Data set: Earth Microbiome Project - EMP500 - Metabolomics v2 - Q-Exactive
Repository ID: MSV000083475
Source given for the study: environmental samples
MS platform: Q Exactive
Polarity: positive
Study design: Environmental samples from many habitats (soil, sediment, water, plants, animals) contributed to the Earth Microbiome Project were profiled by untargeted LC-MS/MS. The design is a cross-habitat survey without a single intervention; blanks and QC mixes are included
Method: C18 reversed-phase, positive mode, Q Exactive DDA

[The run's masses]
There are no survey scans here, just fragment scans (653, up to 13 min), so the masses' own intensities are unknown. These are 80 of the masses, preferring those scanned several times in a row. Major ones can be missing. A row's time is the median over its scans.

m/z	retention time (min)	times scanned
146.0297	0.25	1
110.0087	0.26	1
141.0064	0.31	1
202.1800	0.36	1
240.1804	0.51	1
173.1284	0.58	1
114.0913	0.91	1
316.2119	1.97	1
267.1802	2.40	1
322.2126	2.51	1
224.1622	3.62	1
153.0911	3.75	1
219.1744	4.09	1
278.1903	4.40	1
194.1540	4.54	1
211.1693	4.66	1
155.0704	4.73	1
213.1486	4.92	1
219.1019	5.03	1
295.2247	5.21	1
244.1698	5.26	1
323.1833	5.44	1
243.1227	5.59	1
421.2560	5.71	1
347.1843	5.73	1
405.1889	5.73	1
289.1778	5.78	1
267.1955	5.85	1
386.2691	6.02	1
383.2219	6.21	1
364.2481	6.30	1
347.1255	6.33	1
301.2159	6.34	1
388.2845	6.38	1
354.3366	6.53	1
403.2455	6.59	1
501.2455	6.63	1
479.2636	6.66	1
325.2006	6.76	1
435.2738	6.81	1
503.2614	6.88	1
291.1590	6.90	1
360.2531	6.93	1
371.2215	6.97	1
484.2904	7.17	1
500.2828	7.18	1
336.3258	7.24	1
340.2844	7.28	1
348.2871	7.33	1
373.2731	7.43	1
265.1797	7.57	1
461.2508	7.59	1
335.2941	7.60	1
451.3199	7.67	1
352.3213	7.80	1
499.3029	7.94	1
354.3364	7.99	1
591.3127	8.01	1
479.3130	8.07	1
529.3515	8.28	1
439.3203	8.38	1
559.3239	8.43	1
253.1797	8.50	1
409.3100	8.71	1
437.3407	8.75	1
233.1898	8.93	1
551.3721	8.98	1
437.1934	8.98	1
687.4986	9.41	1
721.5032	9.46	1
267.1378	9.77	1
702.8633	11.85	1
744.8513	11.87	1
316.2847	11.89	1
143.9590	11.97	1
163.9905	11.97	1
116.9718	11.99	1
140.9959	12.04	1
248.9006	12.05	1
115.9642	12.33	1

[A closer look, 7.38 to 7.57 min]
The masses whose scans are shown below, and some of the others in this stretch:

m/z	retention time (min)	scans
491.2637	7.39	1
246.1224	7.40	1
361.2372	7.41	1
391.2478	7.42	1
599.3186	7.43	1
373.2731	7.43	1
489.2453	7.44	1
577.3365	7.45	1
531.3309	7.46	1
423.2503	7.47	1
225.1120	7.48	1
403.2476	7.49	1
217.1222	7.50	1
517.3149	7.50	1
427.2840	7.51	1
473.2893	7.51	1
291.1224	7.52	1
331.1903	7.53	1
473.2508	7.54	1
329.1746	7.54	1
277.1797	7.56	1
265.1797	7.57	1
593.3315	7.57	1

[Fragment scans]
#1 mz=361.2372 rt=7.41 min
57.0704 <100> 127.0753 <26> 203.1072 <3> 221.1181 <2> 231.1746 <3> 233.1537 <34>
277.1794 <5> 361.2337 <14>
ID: Likely formula C22H32O4 ([M+H]+, ion C22H33O4+).

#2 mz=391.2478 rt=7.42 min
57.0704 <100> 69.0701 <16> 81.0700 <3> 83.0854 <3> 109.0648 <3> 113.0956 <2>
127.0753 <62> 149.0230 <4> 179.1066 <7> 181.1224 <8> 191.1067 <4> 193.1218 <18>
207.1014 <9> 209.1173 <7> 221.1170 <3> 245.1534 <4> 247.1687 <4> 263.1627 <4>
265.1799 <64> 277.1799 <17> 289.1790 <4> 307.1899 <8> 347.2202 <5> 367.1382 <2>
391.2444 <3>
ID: Likely formula C23H34O5 ([M+H]+, ion C23H35O5+).

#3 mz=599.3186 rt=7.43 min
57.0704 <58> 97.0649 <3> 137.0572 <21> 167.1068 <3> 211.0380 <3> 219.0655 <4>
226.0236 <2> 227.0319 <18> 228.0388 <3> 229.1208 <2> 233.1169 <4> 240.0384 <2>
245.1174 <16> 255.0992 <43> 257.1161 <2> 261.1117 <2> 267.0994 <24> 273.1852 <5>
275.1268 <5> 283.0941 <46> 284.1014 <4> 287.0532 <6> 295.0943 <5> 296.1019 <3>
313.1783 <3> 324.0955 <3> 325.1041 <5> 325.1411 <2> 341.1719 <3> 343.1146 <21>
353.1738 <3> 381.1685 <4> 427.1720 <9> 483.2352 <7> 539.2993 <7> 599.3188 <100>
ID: Likely formula C32H48O9 ([M+Na]+, ion C32H48NaO9+).

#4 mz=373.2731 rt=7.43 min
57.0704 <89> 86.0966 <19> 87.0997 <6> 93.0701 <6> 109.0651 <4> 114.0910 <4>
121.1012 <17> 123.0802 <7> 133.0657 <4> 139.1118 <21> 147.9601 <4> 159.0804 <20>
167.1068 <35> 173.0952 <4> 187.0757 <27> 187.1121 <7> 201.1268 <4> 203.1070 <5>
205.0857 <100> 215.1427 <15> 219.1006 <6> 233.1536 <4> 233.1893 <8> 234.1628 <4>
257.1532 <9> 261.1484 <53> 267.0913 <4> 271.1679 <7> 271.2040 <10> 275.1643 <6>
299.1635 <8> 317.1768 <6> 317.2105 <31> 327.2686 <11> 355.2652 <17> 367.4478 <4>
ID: Mass differences fit CH2O2 to 327.2686, C4H8 to 317.2105. Small ions: 167.1068 C10H15O2+, 139.1118 C9H15O+, 123.0802 C8H11O+, 121.1012 C9H13+, 86.0966 C5H12N+. Possible markers: 86.0966 (leucine or isoleucine immonium).

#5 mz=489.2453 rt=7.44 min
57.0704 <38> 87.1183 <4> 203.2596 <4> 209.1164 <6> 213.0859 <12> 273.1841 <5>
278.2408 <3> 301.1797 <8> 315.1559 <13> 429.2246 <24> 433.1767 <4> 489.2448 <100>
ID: Mass differences fit C2H4O2 to 429.2246. Ion formula probably C25H38NaO8+.

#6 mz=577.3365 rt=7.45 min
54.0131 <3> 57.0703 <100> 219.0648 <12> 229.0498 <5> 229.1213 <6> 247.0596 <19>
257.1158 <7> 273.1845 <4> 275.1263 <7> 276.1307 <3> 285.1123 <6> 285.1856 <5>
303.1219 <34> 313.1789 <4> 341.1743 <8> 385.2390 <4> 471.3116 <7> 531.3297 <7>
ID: Elutes with scan 3, and together they fit one molecule, C32H48O9, as [M+Na]+ there and [M+H]+ here. The ion is then C32H49O9+.

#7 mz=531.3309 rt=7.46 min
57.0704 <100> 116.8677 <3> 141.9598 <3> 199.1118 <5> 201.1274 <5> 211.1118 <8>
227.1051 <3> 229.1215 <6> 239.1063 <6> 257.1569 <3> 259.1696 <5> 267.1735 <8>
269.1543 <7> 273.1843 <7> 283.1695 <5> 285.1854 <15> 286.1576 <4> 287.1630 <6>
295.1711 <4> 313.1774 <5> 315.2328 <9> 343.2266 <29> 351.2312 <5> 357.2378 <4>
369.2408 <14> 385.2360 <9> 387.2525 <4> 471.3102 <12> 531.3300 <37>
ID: Mass differences fit C2H4O2 to 471.3102. Ion formula probably C29H48NaO7+. Another ion of the same compound would help confirm this.

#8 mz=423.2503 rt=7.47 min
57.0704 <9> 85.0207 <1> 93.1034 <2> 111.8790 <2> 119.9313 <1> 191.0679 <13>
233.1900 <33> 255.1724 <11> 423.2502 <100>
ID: Ion formula C20H40O7P+; adduct and structure open. This scan alone may not settle the call.

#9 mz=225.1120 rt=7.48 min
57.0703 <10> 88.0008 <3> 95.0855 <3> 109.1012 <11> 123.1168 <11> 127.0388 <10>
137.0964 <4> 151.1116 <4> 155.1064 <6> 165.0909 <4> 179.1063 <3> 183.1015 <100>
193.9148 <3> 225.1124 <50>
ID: Likely formula C12H16O4 ([M+H]+, ion C12H17O4+).
Possible structures for C12H16O4 [M+H]+ (probability):
  CC(=O)C1=C(O)C(C)(C)C(=O)C(C)(C)C1=O, p=0.07
  (4,4,6,6-tetramethyl-3,5-dioxocyclohexen-1-yl) acetate, CC(=O)OC1=CC(=O)C(C)(C)C(=O)C1(C)C, p=0.03
  other, p=0.90

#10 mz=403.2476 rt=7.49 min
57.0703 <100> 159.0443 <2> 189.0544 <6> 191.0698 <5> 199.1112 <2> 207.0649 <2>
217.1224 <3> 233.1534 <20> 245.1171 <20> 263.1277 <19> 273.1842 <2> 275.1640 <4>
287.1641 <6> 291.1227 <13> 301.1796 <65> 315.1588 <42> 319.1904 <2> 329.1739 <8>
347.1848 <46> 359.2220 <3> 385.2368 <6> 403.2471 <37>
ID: Likely formula C24H34O5 ([M+H]+, ion C24H35O5+). Class: Benzene and substituted derivatives.

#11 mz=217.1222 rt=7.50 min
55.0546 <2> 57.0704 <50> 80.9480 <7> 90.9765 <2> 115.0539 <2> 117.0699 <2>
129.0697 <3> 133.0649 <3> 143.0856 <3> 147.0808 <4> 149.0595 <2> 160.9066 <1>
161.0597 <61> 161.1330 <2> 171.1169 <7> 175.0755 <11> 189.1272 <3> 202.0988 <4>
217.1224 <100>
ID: Ion formula C14H17O2+; adduct and structure open.

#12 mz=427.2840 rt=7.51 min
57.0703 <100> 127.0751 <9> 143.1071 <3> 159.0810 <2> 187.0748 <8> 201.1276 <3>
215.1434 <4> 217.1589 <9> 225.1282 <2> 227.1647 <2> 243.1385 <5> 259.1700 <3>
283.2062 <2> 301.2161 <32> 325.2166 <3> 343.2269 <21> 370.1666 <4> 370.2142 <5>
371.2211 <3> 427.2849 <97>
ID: Ion formula C27H39O4+; adduct and structure open.

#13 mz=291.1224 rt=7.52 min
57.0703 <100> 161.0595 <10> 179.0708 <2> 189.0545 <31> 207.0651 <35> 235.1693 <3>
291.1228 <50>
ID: Ion formula probably C16H19O5+.

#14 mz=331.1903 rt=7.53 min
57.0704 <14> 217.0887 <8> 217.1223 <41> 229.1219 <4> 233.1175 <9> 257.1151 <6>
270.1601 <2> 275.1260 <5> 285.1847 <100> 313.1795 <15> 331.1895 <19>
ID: Mass differences fit H2O to 313.1795, CH2O2 to 285.1847. [M+H]+ of C20H26O4; best candidate, uncertain: Carnosol, CC(C)c1cc2c(c(O)c1O)C13CCCC(C)(C)C1CC2OC3=O. Class: Prenol lipids.
Possible structures for C20H26O4 [M+H]+ (probability):
  Carnosol, CC(C)c1cc2c(c(O)c1O)C13CCCC(C)(C)C1CC2OC3=O, p=0.57
  other, p=0.43

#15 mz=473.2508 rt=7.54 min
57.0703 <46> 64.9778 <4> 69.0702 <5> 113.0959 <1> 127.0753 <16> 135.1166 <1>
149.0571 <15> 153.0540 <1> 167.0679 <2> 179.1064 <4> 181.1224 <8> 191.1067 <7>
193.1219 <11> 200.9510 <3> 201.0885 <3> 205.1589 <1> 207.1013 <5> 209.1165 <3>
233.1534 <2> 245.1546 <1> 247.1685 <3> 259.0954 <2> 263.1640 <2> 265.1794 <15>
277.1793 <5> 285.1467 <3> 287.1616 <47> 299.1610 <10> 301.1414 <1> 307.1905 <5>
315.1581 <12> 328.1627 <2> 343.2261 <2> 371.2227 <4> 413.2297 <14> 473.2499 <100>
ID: Mass differences fit C2H4O2 to 413.2297. Likely formula C25H38O7 ([M+Na]+, ion C25H38NaO7+).

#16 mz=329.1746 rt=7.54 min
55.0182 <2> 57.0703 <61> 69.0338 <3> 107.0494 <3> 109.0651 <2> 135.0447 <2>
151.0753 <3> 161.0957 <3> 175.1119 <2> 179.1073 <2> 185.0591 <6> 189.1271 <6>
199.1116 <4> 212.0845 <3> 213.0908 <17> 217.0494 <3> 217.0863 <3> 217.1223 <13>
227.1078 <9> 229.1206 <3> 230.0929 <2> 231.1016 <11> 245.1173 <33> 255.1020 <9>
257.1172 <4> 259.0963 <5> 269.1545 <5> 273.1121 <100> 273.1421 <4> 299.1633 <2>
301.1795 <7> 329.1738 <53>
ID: Ion formula C20H25O4+; adduct and structure open.

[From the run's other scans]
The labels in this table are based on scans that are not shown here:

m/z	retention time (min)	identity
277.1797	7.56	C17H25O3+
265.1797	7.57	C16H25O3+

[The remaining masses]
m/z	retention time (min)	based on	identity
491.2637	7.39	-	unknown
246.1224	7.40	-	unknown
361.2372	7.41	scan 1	probably C22H32O4 [M+H]+
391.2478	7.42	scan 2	probably C23H34O5 [M+H]+
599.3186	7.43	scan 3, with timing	probably [M+Na]+ of the molecule that gives 577.3365 (C32H48O9)
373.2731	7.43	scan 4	unknown
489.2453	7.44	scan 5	tentatively C25H38NaO8+
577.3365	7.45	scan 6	probably C32H48O9 [M+H]+
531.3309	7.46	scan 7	tentatively C29H48NaO7+
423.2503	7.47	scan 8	probably C20H40O7P+
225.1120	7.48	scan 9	probably C12H16O4 [M+H]+
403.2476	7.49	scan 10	probably C24H34O5 [M+H]+
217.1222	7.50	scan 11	C14H17O2+
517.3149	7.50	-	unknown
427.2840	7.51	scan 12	C27H39O4+
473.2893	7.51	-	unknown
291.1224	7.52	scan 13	tentatively C16H19O5+
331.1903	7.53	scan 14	tentatively Carnosol, C20H26O4 [M+H]+
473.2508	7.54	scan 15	probably C25H38O7 [M+Na]+
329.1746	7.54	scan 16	C20H25O4+
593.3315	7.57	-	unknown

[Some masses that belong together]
- At 7.45 min, 2 masses probably come from one molecule, C32H48O9: 577.3365 [M+H]+ and 599.3186 [M+Na]+.